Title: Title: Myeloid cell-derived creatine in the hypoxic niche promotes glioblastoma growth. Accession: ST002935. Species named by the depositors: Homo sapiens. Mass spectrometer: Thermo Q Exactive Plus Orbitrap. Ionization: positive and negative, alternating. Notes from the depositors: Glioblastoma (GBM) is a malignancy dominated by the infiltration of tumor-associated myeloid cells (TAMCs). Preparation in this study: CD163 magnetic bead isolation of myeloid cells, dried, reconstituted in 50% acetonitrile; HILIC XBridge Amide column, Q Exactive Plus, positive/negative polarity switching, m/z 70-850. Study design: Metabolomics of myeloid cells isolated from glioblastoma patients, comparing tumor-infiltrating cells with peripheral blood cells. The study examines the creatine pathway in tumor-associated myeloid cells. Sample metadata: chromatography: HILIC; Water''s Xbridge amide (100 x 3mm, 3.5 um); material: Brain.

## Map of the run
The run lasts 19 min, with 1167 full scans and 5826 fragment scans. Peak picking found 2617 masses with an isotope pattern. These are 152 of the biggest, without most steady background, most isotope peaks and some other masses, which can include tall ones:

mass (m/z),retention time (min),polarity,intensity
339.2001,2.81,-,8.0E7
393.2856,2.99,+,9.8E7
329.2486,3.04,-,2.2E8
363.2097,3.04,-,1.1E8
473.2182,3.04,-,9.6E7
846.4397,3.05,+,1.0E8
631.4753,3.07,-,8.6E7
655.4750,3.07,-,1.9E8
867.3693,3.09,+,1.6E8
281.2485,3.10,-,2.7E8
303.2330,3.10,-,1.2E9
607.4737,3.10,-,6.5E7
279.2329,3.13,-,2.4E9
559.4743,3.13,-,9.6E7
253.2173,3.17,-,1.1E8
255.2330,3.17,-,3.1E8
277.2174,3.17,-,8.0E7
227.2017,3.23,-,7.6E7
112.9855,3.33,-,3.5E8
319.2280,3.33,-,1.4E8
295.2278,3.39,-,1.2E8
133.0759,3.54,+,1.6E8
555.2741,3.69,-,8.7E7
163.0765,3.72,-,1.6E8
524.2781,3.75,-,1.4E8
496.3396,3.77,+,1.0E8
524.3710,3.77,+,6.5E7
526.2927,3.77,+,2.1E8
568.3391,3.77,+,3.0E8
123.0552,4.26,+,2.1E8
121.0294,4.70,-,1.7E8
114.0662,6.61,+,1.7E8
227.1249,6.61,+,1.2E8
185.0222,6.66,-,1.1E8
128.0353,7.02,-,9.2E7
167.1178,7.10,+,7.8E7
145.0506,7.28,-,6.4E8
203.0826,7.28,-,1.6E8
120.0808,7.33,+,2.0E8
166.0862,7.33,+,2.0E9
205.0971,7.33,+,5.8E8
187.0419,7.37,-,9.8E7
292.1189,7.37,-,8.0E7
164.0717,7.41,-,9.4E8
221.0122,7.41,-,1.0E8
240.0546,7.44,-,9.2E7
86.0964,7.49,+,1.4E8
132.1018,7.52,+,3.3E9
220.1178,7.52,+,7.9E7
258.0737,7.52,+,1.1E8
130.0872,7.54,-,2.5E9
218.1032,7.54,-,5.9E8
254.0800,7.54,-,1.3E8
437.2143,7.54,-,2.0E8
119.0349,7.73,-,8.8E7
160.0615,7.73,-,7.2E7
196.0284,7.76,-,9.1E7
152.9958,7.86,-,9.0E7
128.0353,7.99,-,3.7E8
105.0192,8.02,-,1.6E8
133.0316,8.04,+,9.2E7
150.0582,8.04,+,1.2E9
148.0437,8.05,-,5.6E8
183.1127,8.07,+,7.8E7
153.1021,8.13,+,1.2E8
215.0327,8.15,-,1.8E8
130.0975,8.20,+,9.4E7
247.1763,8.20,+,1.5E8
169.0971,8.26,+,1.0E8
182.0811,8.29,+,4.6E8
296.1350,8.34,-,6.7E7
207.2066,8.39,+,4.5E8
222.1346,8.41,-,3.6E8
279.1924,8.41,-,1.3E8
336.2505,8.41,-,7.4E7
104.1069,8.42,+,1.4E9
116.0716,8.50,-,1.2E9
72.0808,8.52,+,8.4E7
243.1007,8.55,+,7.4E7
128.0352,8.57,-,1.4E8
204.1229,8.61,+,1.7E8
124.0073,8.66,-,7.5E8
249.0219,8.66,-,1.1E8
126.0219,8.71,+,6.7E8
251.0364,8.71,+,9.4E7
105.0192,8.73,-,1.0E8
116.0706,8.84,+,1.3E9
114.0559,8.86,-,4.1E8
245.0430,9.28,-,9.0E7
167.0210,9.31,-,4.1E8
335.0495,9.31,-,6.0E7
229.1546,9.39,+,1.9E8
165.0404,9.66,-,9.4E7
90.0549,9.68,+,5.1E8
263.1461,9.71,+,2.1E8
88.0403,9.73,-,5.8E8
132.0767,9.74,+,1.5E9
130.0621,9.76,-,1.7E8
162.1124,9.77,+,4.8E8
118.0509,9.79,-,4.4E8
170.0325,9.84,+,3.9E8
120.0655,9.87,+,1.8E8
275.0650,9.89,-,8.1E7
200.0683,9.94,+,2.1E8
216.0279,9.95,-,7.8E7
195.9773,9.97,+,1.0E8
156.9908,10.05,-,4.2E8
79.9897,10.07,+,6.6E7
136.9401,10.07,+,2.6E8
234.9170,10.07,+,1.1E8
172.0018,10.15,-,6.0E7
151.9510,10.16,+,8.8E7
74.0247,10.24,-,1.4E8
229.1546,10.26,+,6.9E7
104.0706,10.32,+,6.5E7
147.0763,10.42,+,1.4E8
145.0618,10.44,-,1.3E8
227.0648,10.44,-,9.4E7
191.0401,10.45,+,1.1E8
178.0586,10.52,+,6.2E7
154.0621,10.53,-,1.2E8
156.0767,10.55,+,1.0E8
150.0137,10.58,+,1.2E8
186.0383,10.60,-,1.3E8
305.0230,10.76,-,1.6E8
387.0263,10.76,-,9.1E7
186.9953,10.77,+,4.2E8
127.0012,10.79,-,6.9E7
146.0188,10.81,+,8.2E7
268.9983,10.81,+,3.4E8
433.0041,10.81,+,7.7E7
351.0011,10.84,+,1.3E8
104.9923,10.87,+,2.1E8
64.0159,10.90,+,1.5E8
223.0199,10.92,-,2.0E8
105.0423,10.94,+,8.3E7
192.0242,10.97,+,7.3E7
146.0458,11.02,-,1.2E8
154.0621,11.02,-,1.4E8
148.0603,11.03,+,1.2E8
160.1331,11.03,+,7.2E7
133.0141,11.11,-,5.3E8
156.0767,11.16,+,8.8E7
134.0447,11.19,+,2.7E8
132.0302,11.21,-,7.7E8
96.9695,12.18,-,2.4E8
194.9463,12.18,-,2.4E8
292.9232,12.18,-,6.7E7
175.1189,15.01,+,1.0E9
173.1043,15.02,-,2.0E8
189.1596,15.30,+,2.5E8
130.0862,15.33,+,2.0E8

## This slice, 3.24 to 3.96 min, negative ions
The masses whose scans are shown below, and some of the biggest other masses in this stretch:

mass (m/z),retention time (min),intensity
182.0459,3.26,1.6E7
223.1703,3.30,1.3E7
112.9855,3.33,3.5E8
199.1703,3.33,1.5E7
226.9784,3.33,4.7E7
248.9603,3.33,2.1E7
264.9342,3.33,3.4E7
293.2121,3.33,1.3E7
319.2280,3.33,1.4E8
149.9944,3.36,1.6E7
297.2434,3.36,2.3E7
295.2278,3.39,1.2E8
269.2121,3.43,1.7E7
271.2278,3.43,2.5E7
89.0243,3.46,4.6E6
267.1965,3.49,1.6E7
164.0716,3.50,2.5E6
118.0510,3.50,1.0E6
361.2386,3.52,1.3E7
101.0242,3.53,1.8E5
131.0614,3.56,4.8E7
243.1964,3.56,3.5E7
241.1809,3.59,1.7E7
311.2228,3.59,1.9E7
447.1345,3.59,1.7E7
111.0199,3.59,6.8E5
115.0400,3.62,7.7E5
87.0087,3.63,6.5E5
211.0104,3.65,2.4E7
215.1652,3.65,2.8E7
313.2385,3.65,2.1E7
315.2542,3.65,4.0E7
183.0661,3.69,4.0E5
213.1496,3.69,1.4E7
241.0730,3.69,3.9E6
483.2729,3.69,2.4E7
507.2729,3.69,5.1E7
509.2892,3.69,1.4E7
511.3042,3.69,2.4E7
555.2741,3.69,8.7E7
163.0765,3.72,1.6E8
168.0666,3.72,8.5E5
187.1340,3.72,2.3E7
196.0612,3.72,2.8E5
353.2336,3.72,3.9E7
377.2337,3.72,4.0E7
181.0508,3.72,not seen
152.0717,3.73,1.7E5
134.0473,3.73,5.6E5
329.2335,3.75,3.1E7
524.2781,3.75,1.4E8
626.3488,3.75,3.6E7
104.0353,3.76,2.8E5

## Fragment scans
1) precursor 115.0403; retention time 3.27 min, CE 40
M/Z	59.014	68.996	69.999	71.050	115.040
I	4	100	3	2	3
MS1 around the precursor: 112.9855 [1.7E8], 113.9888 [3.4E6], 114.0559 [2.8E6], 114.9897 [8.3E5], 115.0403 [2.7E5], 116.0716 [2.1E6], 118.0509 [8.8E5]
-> Best ion formula, uncertain: C5H7O3-. Much of the strong signal is not assigned to this ion. The spectrum may be mixed.

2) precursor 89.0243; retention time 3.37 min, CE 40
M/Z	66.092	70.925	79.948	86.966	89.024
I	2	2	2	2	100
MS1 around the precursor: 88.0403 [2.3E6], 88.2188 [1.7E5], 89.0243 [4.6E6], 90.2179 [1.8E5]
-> Best ion formula, uncertain: C3H5O3-.

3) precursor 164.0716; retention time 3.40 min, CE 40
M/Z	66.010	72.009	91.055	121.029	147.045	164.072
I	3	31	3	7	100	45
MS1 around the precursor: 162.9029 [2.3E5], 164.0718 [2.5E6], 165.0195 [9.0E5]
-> [M-H]- of C9H11NO2: Phenylalanine, NC(Cc1ccccc1)C(=O)O, or an isomer much like it. Class: Carboxylic acids and derivatives.
Chance of each structure for C9H11NO2 [M-H]-:
0.48 Phenylalanine, NC(Cc1ccccc1)C(=O)O
0.52 not listed
Peaks:
72.009 C2H2NO2- loss of C7H8
121.029 C7H5O2- loss of C2H5N
147.045 C9H7O2- loss of NH3
164.072 C9H10NO2- (precursor)

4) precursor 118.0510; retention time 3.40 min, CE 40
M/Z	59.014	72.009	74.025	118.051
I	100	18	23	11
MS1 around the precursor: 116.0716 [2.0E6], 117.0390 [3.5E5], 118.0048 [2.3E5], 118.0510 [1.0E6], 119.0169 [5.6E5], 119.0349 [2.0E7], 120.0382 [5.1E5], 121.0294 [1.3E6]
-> Likely formula C4H9NO3 ([M-H]-, ion C4H8NO3-). Class: Carboxylic acids and derivatives.
Chance of each structure for C4H9NO3 [M-H]-:
0.44 threonine, CC(O)C(N)C(=O)O
0.09 N-hydroxy-N-(2-hydroxyethyl)acetamide, CC(=O)N(O)CCO
0.08 .gamma.-Amino-.beta.-hydroxybutyric acid, NCC(O)CC(=O)O
0.08 N-ethoxy-N-hydroxyacetamide, CCON(O)C(C)=O
0.05 N-hydroxy-N-(1-hydroxyethyl)acetamide, CC(=O)N(O)C(C)O
0.26 not listed
Peaks:
59.014 C2H3O2- loss of C2H5NO
72.009 C2H2NO2- loss of C2H6O
74.025 C2H4NO2- loss of C2H4O
118.051 C4H8NO3- (precursor)

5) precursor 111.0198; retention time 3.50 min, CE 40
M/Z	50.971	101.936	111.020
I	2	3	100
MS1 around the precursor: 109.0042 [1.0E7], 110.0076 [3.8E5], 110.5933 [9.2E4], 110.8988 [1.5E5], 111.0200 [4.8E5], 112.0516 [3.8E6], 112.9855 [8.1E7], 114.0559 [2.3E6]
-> Ion formula C4H3N2O2-; adduct and structure open. A better scan would help confirm this.

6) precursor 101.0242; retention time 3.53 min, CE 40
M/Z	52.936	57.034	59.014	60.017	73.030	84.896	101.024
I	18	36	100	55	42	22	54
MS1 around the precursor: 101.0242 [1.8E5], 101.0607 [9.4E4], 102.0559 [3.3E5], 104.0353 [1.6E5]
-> Ion formula C4H5O3-; adduct and structure open.
Peaks:
57.034 C3H5O- loss of CO2
59.014 C2H3O2- loss of C2H2O
73.030 C3H5O2- loss of CO
101.024 C4H5O3- (precursor)

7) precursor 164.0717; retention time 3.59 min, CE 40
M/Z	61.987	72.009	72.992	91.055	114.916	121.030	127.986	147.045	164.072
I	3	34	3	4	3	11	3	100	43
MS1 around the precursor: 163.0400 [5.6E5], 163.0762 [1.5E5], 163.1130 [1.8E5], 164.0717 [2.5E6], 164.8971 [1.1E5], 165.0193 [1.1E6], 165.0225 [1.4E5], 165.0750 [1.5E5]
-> [M-H]- of C9H11NO2: Phenylalanine, NC(Cc1ccccc1)C(=O)O, or an isomer much like it. Class: Carboxylic acids and derivatives.
Chance of each structure for C9H11NO2 [M-H]-:
0.48 Phenylalanine, NC(Cc1ccccc1)C(=O)O
0.52 not listed
Peaks:
72.009 C2H2NO2- loss of C7H8
121.030 C7H5O2- loss of C2H5N
147.045 C9H7O2- loss of NH3
164.072 C9H10NO2- (precursor)

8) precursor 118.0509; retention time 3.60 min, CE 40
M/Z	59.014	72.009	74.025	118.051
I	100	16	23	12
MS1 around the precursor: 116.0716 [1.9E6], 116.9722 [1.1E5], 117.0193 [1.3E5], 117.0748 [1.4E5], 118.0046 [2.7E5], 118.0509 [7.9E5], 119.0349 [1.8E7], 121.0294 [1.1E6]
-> Likely formula C4H9NO3 ([M-H]-, ion C4H8NO3-). Class: Carboxylic acids and derivatives.
Chance of each structure for C4H9NO3 [M-H]-:
0.44 threonine, CC(O)C(N)C(=O)O
0.09 N-hydroxy-N-(2-hydroxyethyl)acetamide, CC(=O)N(O)CCO
0.08 .gamma.-Amino-.beta.-hydroxybutyric acid, NCC(O)CC(=O)O
0.08 N-ethoxy-N-hydroxyacetamide, CCON(O)C(C)=O
0.05 N-hydroxy-N-(1-hydroxyethyl)acetamide, CC(=O)N(O)C(C)O
0.26 not listed
Peaks:
59.014 C2H3O2- loss of C2H5NO
72.009 C2H2NO2- loss of C2H6O
74.025 C2H4NO2- loss of C2H4O
118.051 C4H8NO3- (precursor)

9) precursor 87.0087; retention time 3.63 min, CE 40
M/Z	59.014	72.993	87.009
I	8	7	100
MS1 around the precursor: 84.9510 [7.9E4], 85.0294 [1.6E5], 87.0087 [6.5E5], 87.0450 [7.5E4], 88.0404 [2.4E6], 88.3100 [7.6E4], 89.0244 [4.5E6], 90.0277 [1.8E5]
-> Likely formula C3H4O3 ([M-H]-, ion C3H3O3-).
Chance of each structure for C3H4O3 [M-H]-:
0.17 Glycidic acid, O=C(O)C1CO1
0.06 2,3-dihydroxycyclopropan-1-one, O=C1C(O)C1O
0.03 hydroxypyruvaldehyde, O=CC(=O)CO
0.74 not listed
Peaks:
59.014 C2H3O2- loss of CO
72.993 C2HO3- loss of CH2
87.009 C3H3O3- (precursor)

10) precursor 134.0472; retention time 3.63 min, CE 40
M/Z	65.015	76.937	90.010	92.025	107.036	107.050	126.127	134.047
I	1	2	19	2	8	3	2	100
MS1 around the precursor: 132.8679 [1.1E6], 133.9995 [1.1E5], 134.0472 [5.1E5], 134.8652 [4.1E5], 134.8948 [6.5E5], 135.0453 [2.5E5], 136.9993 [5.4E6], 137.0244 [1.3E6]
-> Ion formula C5H4N5-; adduct and structure open.
Peaks:
65.015 C3HN2- loss of C2H3N3
90.010 C4N3- loss of CH4N2
92.025 C4H2N3- loss of CH2N2
107.036 C4H3N4- loss of HCN
134.047 C5H4N5- (precursor)

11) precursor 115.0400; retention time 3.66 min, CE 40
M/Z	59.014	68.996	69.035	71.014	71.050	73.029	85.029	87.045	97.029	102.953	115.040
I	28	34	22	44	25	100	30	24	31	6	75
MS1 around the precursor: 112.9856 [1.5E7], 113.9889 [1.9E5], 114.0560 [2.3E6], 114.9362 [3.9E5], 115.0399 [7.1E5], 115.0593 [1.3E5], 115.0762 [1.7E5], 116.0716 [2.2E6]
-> Ion formula C5H7O3-; adduct and structure open.
Peaks:
59.014 C2H3O2- loss of C3H4O
69.035 C4H5O- loss of CH2O2
71.014 C3H3O2- loss of C2H4O
71.050 C4H7O- loss of CO2
73.029 C3H5O2- loss of C2H2O
85.029 C4H5O2- loss of CH2O
87.045 C4H7O2- loss of CO
97.029 C5H5O2- loss of H2O
115.040 C5H7O3- (precursor)

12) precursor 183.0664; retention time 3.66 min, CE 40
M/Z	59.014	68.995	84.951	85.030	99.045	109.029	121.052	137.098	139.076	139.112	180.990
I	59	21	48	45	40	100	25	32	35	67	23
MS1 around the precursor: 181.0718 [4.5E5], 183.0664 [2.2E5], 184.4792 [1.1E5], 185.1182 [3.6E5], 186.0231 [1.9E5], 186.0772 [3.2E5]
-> Ion formula C9H11O4-; adduct and structure open.
Peaks:
59.014 C2H3O2-
85.030 C4H5O2- loss of C5H6O2
99.045 C5H7O2- loss of C4H4O2
109.029 C6H5O2- loss of C3H6O2
139.076 C8H11O2- loss of CO2

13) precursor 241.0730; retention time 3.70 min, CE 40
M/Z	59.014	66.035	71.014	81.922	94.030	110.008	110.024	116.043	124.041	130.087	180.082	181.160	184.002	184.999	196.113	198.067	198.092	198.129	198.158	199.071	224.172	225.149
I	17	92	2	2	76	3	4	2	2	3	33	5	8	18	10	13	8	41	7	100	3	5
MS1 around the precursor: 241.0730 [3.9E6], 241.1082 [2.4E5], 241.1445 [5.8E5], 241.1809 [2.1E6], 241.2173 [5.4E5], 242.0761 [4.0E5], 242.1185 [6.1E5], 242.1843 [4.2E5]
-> Neutral losses: HNCO to 198.067. By mass alone: 94.030 C5H4NO-, 66.035 C4H4N-, 59.014 C2H3O2-.

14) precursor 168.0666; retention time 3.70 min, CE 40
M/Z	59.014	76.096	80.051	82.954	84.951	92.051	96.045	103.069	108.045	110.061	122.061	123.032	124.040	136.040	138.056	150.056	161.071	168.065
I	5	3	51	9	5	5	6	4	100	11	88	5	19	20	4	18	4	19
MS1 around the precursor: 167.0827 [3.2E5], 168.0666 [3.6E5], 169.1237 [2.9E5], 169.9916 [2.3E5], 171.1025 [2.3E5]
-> Ion formula C8H10NO3-; adduct and structure open. Class: Organooxygen compounds.
Peaks:
59.014 C2H3O2-
80.051 C5H6N- loss of C3H4O3
92.051 C6H6N- loss of C2H4O3
96.045 C5H6NO- loss of C3H4O2
108.045 C6H6NO- loss of C2H4O2
110.061 C6H8NO- loss of C2H2O2
122.061 C7H8NO- loss of CH2O2
124.040 C6H6NO2- loss of C2H4O
136.040 C7H6NO2- loss of CH4O
138.056 C7H8NO2- loss of CH2O
150.056 C8H8NO2- loss of H2O
168.065 C8H10NO3- (precursor)

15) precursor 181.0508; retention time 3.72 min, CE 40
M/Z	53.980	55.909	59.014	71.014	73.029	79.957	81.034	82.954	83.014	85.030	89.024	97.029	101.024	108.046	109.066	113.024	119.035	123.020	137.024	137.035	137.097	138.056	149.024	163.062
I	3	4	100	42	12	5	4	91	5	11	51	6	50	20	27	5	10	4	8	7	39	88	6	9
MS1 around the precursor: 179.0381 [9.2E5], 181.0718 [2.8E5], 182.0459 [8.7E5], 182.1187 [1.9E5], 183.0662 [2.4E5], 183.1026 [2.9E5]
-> Best ion formula, uncertain: C9H9O4-.
Peaks:
59.014 C2H3O2-
71.014 C3H3O2-
73.029 C3H5O2-
83.014 C4H3O2- loss of C5H6O2
85.030 C4H5O2- loss of C5H4O2
89.024 C3H5O3- loss of C6H4O
97.029 C5H5O2- loss of C4H4O2
101.024 C4H5O3- loss of C5H4O
109.066 C7H9O- loss of C2O3
113.024 C5H5O3- loss of C4H4O
137.024 C7H5O3- loss of C2H4O
149.024 C8H5O3- loss of CH4O

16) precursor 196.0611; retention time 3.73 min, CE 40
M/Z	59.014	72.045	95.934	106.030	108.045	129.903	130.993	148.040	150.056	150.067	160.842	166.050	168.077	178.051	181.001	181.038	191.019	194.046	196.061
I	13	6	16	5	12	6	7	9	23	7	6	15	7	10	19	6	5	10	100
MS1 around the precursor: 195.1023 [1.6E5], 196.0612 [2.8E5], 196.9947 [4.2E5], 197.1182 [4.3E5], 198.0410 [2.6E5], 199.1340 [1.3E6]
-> Best ion formula, uncertain: C9H10NO4-.
Peaks:
59.014 C2H3O2-
72.045 C3H6NO-
106.030 C6H4NO- loss of C3H6O3
108.045 C6H6NO- loss of C3H4O3
148.040 C8H6NO2- loss of CH4O2
150.056 C8H8NO2- loss of CH2O2
166.050 C8H8NO3- loss of CH2O
178.051 C9H8NO3- loss of H2O
181.038 C8H7NO4-•
196.061 C9H10NO4- (precursor)

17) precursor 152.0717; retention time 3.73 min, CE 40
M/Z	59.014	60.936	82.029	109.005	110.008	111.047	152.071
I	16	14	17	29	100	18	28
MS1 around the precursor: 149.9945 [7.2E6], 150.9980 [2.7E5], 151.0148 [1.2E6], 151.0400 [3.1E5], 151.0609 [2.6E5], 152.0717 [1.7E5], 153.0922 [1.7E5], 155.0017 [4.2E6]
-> Best ion formula, uncertain: C8H10NO2-. Much of the strong signal is not assigned to this ion.

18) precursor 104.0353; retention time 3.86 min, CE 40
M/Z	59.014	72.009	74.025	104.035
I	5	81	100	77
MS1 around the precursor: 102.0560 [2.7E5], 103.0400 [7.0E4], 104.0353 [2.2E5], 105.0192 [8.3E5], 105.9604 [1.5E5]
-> Tentatively SERINE, NC(CO)C(=O)O or a related isomer (C3H7NO3, [M-H]-). Class: Carboxylic acids and derivatives.
Chance of each structure for C3H7NO3 [M-H]-:
0.44 SERINE, NC(CO)C(=O)O
0.56 not listed
Peaks:
59.014 C2H3O2- loss of CH3NO
72.009 C2H2NO2- loss of CH4O
74.025 C2H4NO2- loss of CH2O
104.035 C3H6NO3- (precursor)

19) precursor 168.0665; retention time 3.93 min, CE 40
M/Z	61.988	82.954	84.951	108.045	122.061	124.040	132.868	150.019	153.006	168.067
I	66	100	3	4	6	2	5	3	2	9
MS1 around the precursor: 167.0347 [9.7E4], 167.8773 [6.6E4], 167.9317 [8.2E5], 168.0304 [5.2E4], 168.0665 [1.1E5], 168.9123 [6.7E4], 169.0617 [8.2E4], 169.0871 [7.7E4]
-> Ion formula C8H10NO3-; adduct and structure open. Much of the strong signal is not assigned to this ion. The spectrum may be mixed.

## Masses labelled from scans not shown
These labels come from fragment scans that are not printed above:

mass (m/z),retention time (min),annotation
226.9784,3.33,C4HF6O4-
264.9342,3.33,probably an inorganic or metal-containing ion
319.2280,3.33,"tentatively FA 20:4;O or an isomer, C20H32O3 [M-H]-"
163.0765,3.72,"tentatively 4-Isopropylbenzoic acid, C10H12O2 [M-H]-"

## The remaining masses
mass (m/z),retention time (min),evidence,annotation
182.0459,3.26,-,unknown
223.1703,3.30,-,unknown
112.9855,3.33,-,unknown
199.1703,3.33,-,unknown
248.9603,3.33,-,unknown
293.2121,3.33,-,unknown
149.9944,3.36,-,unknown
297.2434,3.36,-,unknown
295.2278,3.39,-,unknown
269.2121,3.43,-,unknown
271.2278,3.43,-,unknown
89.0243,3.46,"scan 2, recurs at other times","tentatively C3H5O3- (perhaps background, or a peak's tail)"
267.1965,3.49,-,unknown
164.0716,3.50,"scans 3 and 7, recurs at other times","Phenylalanine or an isomer, C9H11NO2 [M-H]- (perhaps background, or a peak's tail)"
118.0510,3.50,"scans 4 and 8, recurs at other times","probably C4H9NO3 [M-H]- (perhaps background, or a peak's tail)"
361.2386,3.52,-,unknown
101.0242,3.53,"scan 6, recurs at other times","C4H5O3- (perhaps background, or a peak's tail)"
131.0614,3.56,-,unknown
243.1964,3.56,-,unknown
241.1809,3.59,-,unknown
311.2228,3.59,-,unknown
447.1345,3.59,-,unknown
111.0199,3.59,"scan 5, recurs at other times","probably C4H3N2O2- (perhaps background, or a peak's tail)"
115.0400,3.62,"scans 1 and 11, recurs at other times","tentatively C5H7O3- (the spectrum may be mixed) (perhaps background, or a peak's tail)"
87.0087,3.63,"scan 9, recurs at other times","probably C3H4O3 [M-H]- (perhaps background, or a peak's tail)"
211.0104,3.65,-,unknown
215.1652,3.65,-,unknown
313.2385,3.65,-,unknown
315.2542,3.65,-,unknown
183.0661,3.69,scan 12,C9H11O4-
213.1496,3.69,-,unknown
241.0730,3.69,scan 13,unknown
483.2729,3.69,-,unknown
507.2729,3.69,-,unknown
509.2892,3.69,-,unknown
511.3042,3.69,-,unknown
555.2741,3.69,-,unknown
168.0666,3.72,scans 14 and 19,C8H10NO3-
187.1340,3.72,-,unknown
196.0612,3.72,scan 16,tentatively C9H10NO4-
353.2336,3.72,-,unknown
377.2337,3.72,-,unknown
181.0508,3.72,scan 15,"tentatively C9H9O4- (not in the survey scan, so doubtful)"
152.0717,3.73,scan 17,tentatively C8H10NO2- (the spectrum may be mixed)
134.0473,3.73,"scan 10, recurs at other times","C5H4N5- (perhaps background, or a peak's tail)"
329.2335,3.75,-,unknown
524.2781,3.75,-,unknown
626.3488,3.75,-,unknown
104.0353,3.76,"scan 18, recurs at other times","tentatively SERINE or an isomer, C3H7NO3 [M-H]- (perhaps background, or a peak's tail)"